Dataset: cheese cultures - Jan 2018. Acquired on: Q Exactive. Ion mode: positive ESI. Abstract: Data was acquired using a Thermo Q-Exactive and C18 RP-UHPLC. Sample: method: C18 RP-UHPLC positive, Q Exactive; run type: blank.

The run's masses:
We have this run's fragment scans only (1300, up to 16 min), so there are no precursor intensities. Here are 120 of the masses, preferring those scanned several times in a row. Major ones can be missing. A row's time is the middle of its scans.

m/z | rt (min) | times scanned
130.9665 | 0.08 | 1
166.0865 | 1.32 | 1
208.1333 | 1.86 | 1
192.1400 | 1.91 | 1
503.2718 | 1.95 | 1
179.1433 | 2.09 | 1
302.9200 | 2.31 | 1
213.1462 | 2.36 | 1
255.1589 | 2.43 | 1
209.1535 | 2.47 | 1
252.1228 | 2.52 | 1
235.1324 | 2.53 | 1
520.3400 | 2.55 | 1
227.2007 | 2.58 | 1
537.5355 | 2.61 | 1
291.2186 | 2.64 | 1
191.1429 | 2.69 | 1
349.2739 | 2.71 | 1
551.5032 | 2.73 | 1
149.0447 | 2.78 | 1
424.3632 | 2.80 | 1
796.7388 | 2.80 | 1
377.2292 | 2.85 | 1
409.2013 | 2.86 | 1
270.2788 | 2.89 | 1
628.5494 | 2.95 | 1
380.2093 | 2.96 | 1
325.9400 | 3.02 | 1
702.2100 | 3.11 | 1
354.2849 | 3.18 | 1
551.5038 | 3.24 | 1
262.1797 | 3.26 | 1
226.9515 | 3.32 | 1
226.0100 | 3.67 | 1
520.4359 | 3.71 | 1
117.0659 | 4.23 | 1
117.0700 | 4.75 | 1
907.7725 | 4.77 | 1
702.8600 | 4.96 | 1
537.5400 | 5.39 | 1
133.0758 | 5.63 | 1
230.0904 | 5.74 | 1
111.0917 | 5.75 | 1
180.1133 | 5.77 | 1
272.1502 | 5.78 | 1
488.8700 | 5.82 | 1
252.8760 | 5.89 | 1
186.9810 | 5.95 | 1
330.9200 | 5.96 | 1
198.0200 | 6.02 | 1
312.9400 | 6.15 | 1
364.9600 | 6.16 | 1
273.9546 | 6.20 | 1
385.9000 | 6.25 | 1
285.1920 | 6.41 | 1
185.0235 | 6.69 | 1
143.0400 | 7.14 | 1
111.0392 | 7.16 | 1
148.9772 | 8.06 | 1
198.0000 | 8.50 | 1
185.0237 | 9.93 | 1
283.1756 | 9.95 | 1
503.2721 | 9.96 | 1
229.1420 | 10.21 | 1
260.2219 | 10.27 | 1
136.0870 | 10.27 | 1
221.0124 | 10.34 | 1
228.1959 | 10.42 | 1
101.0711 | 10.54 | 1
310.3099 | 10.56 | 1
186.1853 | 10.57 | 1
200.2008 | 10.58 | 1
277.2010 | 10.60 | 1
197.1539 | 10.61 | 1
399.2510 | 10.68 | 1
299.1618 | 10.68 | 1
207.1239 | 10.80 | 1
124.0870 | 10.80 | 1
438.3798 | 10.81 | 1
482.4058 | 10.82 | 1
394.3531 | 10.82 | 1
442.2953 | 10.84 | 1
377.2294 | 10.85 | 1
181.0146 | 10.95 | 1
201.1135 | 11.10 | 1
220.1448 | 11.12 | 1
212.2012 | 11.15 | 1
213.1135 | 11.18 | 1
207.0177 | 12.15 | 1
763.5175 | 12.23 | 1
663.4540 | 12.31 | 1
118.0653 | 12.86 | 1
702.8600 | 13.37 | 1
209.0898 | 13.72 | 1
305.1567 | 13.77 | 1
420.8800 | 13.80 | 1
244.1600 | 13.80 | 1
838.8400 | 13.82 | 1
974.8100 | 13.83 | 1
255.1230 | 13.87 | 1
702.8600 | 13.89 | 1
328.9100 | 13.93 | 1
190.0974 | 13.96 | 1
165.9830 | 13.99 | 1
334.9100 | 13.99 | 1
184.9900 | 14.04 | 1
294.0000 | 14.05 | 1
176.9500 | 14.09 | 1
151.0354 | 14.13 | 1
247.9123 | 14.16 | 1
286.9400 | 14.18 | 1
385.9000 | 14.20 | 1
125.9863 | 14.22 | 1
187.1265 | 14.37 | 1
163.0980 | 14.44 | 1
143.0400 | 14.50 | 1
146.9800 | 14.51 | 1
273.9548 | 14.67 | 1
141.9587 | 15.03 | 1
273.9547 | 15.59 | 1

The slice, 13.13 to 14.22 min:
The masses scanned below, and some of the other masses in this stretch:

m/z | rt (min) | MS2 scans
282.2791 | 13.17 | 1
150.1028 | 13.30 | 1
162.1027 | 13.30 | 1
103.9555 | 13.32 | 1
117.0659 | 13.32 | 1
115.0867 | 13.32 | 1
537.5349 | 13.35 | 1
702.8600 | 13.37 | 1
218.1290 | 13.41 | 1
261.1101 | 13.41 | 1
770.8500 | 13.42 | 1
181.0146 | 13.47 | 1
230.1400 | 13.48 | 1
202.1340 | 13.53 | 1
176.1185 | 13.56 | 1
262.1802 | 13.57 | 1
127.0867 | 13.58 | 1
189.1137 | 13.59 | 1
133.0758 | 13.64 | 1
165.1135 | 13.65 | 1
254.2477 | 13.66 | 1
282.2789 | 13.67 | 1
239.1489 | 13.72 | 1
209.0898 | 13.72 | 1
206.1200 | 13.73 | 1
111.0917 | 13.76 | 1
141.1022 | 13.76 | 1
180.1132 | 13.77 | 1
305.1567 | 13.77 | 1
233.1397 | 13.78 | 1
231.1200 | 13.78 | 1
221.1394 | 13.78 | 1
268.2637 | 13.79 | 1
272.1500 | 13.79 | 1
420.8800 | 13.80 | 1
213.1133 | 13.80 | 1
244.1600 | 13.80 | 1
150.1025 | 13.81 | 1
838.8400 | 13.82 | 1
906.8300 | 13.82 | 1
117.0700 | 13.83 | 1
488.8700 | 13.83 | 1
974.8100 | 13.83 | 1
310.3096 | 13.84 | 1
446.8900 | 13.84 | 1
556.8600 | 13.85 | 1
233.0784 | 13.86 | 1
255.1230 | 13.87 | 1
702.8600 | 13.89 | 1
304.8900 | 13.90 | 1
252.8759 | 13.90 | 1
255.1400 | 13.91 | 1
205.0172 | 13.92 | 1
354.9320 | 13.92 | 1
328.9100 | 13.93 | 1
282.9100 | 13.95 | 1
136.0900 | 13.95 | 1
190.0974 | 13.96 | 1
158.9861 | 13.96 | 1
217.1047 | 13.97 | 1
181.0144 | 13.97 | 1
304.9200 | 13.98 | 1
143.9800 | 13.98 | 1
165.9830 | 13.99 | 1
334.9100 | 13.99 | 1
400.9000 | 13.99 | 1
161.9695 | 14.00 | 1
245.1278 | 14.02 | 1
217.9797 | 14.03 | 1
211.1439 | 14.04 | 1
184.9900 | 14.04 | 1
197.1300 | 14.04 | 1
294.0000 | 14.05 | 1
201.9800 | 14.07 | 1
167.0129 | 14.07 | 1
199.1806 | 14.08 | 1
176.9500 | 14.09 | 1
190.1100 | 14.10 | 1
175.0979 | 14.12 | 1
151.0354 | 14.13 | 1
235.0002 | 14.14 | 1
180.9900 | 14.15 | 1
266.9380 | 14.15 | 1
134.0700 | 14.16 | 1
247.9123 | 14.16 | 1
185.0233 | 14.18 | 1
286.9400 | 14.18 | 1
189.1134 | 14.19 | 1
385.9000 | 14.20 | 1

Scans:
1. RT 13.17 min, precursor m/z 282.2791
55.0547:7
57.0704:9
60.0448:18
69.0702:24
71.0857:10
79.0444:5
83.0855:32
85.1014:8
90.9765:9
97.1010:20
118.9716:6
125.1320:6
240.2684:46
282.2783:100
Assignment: Ion formula C18H36NO+; adduct and structure open.
Fragment ions:
m/z 55.0547 C4H7+
m/z 57.0704 C4H9+
m/z 60.0448 C2H6NO+
m/z 69.0702 C5H9+
m/z 71.0857 C5H11+
m/z 83.0855 C6H11+
m/z 85.1014 C6H13+
m/z 97.1010 C7H13+
m/z 125.1320 C9H17+
m/z 240.2684 C16H34N+ (C2H2O lost)
m/z 282.2783 C18H36NO+ (precursor)

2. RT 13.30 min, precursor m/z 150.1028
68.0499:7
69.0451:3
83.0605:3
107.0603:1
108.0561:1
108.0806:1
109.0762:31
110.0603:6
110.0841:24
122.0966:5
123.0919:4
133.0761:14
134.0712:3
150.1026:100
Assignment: Ion formula C8H12N3+; adduct and structure open.
Fragment ions:
m/z 68.0499 C4H6N+ (C4H6N2 lost)
m/z 69.0451 C3H5N2+ (C5H7N lost)
m/z 83.0605 C4H7N2+ (C4H5N lost)
m/z 108.0561 C5H6N3+ (C3H6 lost)
m/z 109.0762 C6H9N2+ (C2H3N lost)
m/z 123.0919 C7H11N2+ (HCN lost)
m/z 133.0761 C8H9N2+ (NH3 lost)
m/z 134.0712 C7H8N3+ (CH4 lost)
m/z 150.1026 C8H12N3+ (precursor)

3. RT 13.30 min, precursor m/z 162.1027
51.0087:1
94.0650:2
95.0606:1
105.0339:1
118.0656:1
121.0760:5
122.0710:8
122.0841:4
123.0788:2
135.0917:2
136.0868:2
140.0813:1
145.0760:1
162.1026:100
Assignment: Ion formula C9H12N3+; adduct and structure open.
Fragment ions:
m/z 94.0650 C6H8N+ (C3H4N2 lost)
m/z 95.0606 C5H7N2+ (C4H5N lost)
m/z 118.0656 C8H8N+ (CH4N2 lost)
m/z 121.0760 C7H9N2+ (C2H3N lost)
m/z 122.0710 C6H8N3+ (C3H4 lost)
m/z 122.0841 C7H10N2+•
m/z 135.0917 C8H11N2+ (HCN lost)
m/z 136.0868 C7H10N3+ (C2H2 lost)
m/z 145.0760 C9H9N2+ (NH3 lost)
m/z 162.1026 C9H12N3+ (precursor)

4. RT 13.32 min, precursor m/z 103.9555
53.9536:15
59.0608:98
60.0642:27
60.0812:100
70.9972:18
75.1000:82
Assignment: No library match. No formula scored well.

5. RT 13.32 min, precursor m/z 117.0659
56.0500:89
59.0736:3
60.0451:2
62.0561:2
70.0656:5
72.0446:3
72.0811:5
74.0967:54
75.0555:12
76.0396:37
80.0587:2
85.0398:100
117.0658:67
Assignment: Ion formula C4H9N2O2+; adduct and structure open.
Fragment ions:
m/z 56.0500 C3H6N+ (CH3NO2 lost)
m/z 75.0555 C2H7N2O+ (C2H2O lost)
m/z 76.0396 C2H6NO2+ (C2H3N lost)
m/z 85.0398 C3H5N2O+ (CH4O lost)
m/z 117.0658 C4H9N2O2+ (precursor)

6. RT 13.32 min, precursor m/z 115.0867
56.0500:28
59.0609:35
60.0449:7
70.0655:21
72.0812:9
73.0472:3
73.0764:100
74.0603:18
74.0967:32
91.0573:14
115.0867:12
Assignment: C5H11N2O+; most likely C5H10N2O as [M+H]+. No structure assigned.
Fragment ions:
m/z 56.0500 C3H6N+ (C2H5NO lost)
m/z 59.0609 C2H7N2+ (C3H4O lost)
m/z 60.0449 C2H6NO+ (C3H5N lost)
m/z 70.0655 C4H8N+ (CH3NO lost)
m/z 72.0812 C4H10N+ (HNCO lost)
m/z 73.0764 C3H9N2+ (C2H2O lost)
m/z 74.0603 C3H8NO+ (C2H3N lost)
m/z 115.0867 C5H11N2O+ (precursor)

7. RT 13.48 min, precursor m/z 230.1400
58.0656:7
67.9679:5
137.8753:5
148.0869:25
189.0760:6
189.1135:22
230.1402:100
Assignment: Ion formula C12H16N5+; adduct and structure open.
Fragment ions:
m/z 58.0656 C3H8N+
m/z 148.0869 C8H10N3+ (C4H6N2 lost)
m/z 189.1135 C10H13N4+ (C2H3N lost)
m/z 230.1402 C12H16N5+ (precursor)

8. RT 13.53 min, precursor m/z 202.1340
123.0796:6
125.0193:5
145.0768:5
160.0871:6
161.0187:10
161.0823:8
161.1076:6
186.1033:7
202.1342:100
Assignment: Best ion formula, uncertain: C12H16N3+.
Fragment ions:
m/z 123.0796 C6H9N3+•
m/z 145.0768 C9H9N2+ (C3H7N lost)
m/z 160.0871 C9H10N3+ (C3H6 lost)
m/z 161.1076 C10H13N2+ (C2H3N lost)
m/z 186.1033 C11H12N3+ (CH4 lost)
m/z 202.1342 C12H16N3+ (precursor)

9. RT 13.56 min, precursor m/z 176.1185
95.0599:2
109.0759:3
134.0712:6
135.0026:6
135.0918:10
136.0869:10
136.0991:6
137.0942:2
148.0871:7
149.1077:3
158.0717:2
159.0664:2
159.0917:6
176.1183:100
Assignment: Ion formula C10H14N3+; adduct and structure open.
Fragment ions:
m/z 95.0599 C5H7N2+ (C5H7N lost)
m/z 109.0759 C6H9N2+ (C4H5N lost)
m/z 134.0712 C7H8N3+ (C3H6 lost)
m/z 135.0918 C8H11N2+ (C2H3N lost)
m/z 136.0869 C7H10N3+ (C3H4 lost)
m/z 136.0991 C8H12N2+•
m/z 148.0871 C8H10N3+ (C2H4 lost)
m/z 149.1077 C9H13N2+ (HCN lost)
m/z 159.0917 C10H11N2+ (NH3 lost)
m/z 176.1183 C10H14N3+ (precursor)

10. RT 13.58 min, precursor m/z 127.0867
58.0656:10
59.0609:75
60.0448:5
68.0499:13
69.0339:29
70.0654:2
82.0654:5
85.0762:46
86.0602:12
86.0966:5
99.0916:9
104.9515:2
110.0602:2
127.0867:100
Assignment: C6H11N2O+; most likely C6H10N2O as [M+H]+. No structure assigned.
Chance of each structure for C6H10N2O [M+H]+:
2,4-dimethyl-4,5-dihydro-1H-pyrimidin-6-one, CC1=NC(C)CC(=O)N1 (29%)
2-methyl-1,4,5,6-tetrahydro-1,3-diazepin-7-one, CC1=NCCCC(=O)N1 (6%)
not listed (65%)
Fragment ions:
m/z 58.0656 C3H8N+ (C3H3NO lost)
m/z 59.0609 C2H7N2+ (C4H4O lost)
m/z 60.0448 C2H6NO+ (C4H5N lost)
m/z 68.0499 C4H6N+ (C2H5NO lost)
m/z 69.0339 C4H5O+ (C2H6N2 lost)
m/z 82.0654 C5H8N+ (CH3NO lost)
m/z 85.0762 C4H9N2+ (C2H2O lost)
m/z 86.0602 C4H8NO+ (C2H3N lost)
m/z 99.0916 C5H11N2+ (CO lost)
m/z 127.0867 C6H11N2O+ (precursor)

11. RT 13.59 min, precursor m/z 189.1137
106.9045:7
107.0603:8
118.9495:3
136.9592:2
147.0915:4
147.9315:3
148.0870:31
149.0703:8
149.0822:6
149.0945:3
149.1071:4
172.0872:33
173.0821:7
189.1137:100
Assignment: Ion formula C10H13N4+; adduct and structure open.
Fragment ions:
m/z 107.0603 C6H7N2+ (C4H6N2 lost)
m/z 147.0915 C9H11N2+ (CH2N2 lost)
m/z 148.0870 C8H10N3+ (C2H3N lost)
m/z 149.0822 C7H9N4+ (C3H4 lost)
m/z 149.1071 C9H13N2+ (CN2 lost)
m/z 172.0872 C10H10N3+ (NH3 lost)
m/z 173.0821 C9H9N4+ (CH4 lost)
m/z 189.1137 C10H13N4+ (precursor)

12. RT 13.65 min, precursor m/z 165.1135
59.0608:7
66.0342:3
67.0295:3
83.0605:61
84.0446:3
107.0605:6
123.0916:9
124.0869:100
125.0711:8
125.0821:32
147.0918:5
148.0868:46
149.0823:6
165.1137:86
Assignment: Ion formula C8H13N4+; adduct and structure open.
Fragment ions:
m/z 59.0608 C2H7N2+
m/z 83.0605 C4H7N2+ (C4H6N2 lost)
m/z 107.0605 C6H7N2+ (C2H6N2 lost)
m/z 123.0916 C7H11N2+ (CH2N2 lost)
m/z 124.0869 C6H10N3+ (C2H3N lost)
m/z 125.0821 C5H9N4+ (C3H4 lost)
m/z 148.0868 C8H10N3+ (NH3 lost)
m/z 149.0823 C7H9N4+ (CH4 lost)
m/z 165.1137 C8H13N4+ (precursor)

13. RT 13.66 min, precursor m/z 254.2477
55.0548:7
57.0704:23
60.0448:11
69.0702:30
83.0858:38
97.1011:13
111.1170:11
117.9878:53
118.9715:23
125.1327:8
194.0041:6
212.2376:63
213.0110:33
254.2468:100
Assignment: Ion formula C16H32NO+; adduct and structure open.
Chance of each structure:
N-(3-hydroxytetradecan-2-yl)acetamide, CCCCCCCCCCCC(O)C(C)NC(C)=O as [M+H-H2O]+ (24%)
N-[(Z)-tetradec-9-enyl]acetamide, CCCCC=CCCCCCCCCNC(C)=O as [M+H]+ (15%)
not listed (61%)
Fragment ions:
m/z 55.0548 C4H7+
m/z 57.0704 C4H9+
m/z 60.0448 C2H6NO+
m/z 69.0702 C5H9+
m/z 83.0858 C6H11+
m/z 97.1011 C7H13+
m/z 111.1170 C8H15+
m/z 125.1327 C9H17+
m/z 212.2376 C14H30N+ (C2H2O lost)
m/z 254.2468 C16H32NO+ (precursor)

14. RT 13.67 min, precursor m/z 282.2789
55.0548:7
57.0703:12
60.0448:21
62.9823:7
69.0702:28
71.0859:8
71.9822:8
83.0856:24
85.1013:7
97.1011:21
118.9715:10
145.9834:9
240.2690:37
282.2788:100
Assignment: Ion formula C18H36NO+; adduct and structure open.
Chance of each structure:
CCCCCCC=CCCCCCCCCNC(C)=O as [M+H]+ (in silico) (13%)
N-[(2S,3R)-3-hydroxyhexadecan-2-yl]acetamide, CCCCCCCCCCCCCC(O)C(C)NC(C)=O as [M+H-H2O]+ (8%)
not listed (79%)
Fragment ions:
m/z 55.0548 C4H7+
m/z 57.0703 C4H9+
m/z 60.0448 C2H6NO+
m/z 69.0702 C5H9+
m/z 71.0859 C5H11+
m/z 83.0856 C6H11+
m/z 85.1013 C6H13+
m/z 97.1011 C7H13+
m/z 240.2690 C16H34N+ (C2H2O lost)
m/z 282.2788 C18H36NO+ (precursor)

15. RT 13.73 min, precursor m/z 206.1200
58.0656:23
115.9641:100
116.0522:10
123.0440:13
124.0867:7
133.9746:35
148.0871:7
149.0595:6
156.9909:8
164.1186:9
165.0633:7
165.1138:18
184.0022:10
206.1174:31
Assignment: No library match. No formula scored well. Fragments with one fitting formula: 58.0656 C3H8N+.

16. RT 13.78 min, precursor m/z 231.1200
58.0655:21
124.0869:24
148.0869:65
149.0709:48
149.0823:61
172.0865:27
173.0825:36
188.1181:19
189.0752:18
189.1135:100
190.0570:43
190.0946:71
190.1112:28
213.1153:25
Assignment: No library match. No formula scored well. Fragments with one fitting formula: 149.0823 C7H9N4+, 148.0869 C8H10N3+, 124.0869 C6H10N3+.

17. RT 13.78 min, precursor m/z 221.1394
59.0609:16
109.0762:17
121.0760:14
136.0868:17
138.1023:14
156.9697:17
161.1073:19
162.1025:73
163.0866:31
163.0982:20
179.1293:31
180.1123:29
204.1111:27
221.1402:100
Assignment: Best ion formula, uncertain: C11H17N4O+.
Fragment ions:
m/z 59.0609 C2H7N2+
m/z 109.0762 C6H9N2+
m/z 121.0760 C7H9N2+
m/z 136.0868 C7H10N3+ (C4H7NO lost)
m/z 138.1023 C7H12N3+ (C4H5NO lost)
m/z 161.1073 C10H13N2+ (CH4N2O lost)
m/z 162.1025 C9H12N3+ (C2H5NO lost)
m/z 163.0866 C9H11N2O+ (C2H6N2 lost)
m/z 163.0982 C8H11N4+ (C3H6O lost)
m/z 179.1293 C9H15N4+ (C2H2O lost)
m/z 180.1123 C9H14N3O+ (C2H3N lost)
m/z 221.1402 C11H17N4O+ (precursor)

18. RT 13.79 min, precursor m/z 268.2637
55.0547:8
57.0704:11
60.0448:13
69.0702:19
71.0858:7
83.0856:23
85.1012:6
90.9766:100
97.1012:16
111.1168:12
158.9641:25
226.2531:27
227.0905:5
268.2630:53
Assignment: Best ion formula, uncertain: C17H34NO+.

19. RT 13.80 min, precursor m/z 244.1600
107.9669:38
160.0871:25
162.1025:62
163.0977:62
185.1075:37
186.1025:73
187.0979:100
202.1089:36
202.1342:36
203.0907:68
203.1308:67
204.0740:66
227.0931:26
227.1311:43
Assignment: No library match. No formula scored well.

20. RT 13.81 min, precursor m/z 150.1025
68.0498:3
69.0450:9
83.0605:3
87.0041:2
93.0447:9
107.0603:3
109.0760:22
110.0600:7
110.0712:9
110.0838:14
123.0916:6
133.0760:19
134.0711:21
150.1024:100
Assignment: Ion formula C8H12N3+; adduct and structure open.
Fragment ions:
m/z 68.0498 C4H6N+ (C4H6N2 lost)
m/z 69.0450 C3H5N2+ (C5H7N lost)
m/z 83.0605 C4H7N2+ (C4H5N lost)
m/z 93.0447 C5H5N2+ (C3H7N lost)
m/z 107.0603 C6H7N2+ (C2H5N lost)
m/z 109.0760 C6H9N2+ (C2H3N lost)
m/z 110.0712 C5H8N3+ (C3H4 lost)
m/z 123.0916 C7H11N2+ (HCN lost)
m/z 133.0760 C8H9N2+ (NH3 lost)
m/z 134.0711 C7H8N3+ (CH4 lost)
m/z 150.1024 C8H12N3+ (precursor)

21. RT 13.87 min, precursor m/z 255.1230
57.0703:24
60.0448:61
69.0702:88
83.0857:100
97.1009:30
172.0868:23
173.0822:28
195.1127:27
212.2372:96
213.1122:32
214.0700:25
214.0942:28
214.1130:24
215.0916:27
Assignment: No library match. No formula scored well. Losses from the precursor: C2H2O to 213.1122. Fragments with one fitting formula: 173.0822 C9H9N4+, 172.0868 C10H10N3+, 97.1009 C7H13+, 83.0857 C6H11+, 69.0702 C5H9+, 60.0448 C2H6NO+, 57.0703 C4H9+.

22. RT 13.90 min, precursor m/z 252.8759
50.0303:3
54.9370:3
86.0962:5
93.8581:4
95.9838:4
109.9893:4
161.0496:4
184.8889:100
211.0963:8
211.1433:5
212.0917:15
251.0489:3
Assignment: Reads as inorganic or metal-containing ion. This scan alone may not settle the call.

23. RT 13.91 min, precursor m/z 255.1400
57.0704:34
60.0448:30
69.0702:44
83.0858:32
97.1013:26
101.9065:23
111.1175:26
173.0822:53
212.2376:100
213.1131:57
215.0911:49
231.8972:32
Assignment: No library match. No formula scored well. Fragments with one fitting formula: 111.1175 C8H15+, 97.1013 C7H13+, 83.0858 C6H11+, 69.0702 C5H9+, 57.0704 C4H9+.

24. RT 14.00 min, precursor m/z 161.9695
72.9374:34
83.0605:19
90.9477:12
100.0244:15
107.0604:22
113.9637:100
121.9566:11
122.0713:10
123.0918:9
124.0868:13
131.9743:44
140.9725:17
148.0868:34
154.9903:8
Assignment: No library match. No formula scored well.

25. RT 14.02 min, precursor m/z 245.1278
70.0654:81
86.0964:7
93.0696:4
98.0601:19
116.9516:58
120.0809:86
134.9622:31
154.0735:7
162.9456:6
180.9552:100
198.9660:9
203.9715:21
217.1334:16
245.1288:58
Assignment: C14H17N2O2+; most likely C14H16N2O2 as [M+H]+. No structure assigned.

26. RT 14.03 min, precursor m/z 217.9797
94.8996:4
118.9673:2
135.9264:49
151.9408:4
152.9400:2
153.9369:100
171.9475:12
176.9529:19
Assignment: Reads as inorganic or metal-containing ion.

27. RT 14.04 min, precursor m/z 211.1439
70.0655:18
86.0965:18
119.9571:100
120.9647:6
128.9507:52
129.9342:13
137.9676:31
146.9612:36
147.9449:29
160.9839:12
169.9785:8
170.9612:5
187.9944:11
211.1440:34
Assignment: Best ion formula, uncertain: C11H19N2O2+. Much of the strong signal is not assigned to this ion.

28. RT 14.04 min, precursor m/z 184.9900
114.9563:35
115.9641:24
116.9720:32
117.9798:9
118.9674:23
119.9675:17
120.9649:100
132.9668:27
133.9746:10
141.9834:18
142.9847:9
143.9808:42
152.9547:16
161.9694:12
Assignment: Reads as inorganic or metal-containing ion.

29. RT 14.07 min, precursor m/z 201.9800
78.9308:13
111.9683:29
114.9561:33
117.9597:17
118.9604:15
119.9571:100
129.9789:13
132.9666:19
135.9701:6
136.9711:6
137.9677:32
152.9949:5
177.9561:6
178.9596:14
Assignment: Reads as inorganic or metal-containing ion.

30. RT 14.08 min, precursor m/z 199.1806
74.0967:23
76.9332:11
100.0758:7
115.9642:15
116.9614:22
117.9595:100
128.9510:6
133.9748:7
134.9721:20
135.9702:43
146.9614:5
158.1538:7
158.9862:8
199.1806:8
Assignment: Best ion formula, uncertain: C11H23N2O+. Much of the strong signal is not assigned to this ion.

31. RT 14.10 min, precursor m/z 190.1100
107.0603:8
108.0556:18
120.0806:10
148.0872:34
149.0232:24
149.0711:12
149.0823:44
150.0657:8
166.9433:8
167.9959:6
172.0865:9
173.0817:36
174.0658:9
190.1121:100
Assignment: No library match. No formula scored well. Fragments with one fitting formula: 149.0823 C7H9N4+, 120.0806 C8H10N+, 108.0556 C5H6N3+, 107.0603 C6H7N2+.

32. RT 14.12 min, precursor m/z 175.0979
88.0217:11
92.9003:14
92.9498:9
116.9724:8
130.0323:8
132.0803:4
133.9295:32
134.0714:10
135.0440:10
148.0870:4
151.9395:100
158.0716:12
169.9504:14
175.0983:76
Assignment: Best ion formula, uncertain: C9H11N4+. The call may need more than this one scan. Much of the strong signal is not assigned to this ion.

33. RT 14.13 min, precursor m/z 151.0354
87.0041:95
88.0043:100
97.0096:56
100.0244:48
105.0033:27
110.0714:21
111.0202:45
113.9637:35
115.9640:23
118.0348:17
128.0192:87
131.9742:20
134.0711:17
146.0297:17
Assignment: Reads as magnesium adduct ion (MgC5H7N2O2+). This scan alone may not settle the call.

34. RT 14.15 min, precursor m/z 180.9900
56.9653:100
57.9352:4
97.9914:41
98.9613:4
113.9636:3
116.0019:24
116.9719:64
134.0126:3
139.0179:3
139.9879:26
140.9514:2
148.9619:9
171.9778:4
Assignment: Reads as inorganic or metal-containing ion.

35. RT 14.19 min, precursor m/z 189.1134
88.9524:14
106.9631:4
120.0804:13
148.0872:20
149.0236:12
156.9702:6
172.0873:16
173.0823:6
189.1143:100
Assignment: Ion formula C10H13N4+; adduct and structure open.
Fragment ions:
m/z 120.0804 C8H10N+ (C2H3N3 lost)
m/z 148.0872 C8H10N3+ (C2H3N lost)
m/z 172.0873 C10H10N3+ (NH3 lost)
m/z 173.0823 C9H9N4+ (CH4 lost)
m/z 189.1143 C10H13N4+ (precursor)

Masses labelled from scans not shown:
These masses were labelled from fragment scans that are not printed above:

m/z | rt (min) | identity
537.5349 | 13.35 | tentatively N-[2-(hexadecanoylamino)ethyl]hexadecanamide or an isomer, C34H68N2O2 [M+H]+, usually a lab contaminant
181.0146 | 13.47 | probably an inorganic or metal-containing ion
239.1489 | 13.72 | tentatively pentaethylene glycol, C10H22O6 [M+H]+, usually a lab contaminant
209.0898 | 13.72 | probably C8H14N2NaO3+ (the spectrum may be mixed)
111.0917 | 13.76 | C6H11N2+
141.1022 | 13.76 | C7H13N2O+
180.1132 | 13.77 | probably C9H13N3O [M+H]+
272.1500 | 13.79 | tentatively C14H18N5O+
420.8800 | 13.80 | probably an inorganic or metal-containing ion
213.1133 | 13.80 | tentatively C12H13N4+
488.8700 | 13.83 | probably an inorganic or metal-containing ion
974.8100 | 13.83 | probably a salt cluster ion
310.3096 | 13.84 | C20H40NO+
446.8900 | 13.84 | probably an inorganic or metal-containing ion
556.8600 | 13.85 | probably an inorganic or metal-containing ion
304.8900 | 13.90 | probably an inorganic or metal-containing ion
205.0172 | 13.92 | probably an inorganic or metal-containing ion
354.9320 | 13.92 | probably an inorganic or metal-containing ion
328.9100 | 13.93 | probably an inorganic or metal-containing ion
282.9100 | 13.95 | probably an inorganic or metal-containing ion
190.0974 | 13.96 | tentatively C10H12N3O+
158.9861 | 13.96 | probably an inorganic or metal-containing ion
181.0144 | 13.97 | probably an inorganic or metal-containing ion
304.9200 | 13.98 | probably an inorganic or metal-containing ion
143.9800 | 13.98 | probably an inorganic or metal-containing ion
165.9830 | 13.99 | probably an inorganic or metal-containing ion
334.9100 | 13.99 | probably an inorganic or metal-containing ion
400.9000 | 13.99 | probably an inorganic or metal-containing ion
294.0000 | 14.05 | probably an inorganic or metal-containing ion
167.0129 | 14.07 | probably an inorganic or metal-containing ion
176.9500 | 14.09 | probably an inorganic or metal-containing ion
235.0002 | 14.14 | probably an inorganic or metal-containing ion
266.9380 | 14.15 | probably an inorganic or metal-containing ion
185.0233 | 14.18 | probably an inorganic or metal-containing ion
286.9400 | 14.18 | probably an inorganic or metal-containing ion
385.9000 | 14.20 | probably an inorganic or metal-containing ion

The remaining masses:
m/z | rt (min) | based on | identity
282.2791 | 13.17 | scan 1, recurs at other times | C18H36NO+ (perhaps background, or a peak's tail)
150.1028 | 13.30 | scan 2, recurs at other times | C8H12N3+ (perhaps background, or a peak's tail)
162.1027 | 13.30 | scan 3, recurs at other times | C9H12N3+ (perhaps background, or a peak's tail)
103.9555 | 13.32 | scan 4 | unlabelled
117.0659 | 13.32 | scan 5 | C4H9N2O2+
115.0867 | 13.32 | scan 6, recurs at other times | probably C5H10N2O [M+H]+ (perhaps background, or a peak's tail)
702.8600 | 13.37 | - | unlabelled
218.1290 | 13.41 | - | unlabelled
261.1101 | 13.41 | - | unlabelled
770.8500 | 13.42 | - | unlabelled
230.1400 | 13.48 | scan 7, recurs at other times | C12H16N5+ (perhaps background, or a peak's tail)
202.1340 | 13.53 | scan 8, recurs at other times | tentatively C12H16N3+ (perhaps background, or a peak's tail)
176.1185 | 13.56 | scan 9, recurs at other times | C10H14N3+ (perhaps background, or a peak's tail)
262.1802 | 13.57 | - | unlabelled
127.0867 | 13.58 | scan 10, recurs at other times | probably C6H10N2O [M+H]+ (perhaps background, or a peak's tail)
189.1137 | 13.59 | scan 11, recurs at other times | C10H13N4+ (perhaps background, or a peak's tail)
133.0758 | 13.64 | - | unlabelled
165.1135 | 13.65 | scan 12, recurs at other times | C8H13N4+ (perhaps background, or a peak's tail)
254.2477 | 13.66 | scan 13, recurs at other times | C16H32NO+ (perhaps background, or a peak's tail)
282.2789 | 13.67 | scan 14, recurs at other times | C18H36NO+ (perhaps background, or a peak's tail)
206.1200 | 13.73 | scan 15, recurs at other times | unlabelled (perhaps background, or a peak's tail)
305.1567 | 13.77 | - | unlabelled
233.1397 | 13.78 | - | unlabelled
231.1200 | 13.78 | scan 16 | unlabelled
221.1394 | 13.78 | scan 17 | tentatively C11H17N4O+
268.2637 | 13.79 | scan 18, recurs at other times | tentatively C17H34NO+ (perhaps background, or a peak's tail)
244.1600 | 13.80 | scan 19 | unlabelled
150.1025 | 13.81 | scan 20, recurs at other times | C8H12N3+ (perhaps background, or a peak's tail)
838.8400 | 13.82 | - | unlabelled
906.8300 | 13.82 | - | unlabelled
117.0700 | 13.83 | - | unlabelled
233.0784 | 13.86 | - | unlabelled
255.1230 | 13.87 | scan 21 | unlabelled
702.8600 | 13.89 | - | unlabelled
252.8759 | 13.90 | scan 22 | probably an inorganic or metal-containing ion
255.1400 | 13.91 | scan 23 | unlabelled
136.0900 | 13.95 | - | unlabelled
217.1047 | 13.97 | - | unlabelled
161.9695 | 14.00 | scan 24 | unlabelled
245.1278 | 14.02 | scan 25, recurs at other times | probably C14H16N2O2 [M+H]+ (perhaps background, or a peak's tail)
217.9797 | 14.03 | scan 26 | probably an inorganic or metal-containing ion
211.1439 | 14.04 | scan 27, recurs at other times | tentatively C11H19N2O2+ (the spectrum may be mixed) (perhaps background, or a peak's tail)
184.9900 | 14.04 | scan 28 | probably an inorganic or metal-containing ion
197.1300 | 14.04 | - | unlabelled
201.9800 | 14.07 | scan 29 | probably an inorganic or metal-containing ion
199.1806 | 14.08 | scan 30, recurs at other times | tentatively C11H23N2O+ (the spectrum may be mixed) (perhaps background, or a peak's tail)
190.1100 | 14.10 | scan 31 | unlabelled
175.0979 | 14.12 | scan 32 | tentatively C9H11N4+ (the spectrum may be mixed)
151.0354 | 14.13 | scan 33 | probably a magnesium adduct ion
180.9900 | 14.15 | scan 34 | probably an inorganic or metal-containing ion
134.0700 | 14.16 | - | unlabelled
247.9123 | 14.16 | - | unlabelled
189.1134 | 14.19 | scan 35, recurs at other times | C10H13N4+ (perhaps background, or a peak's tail)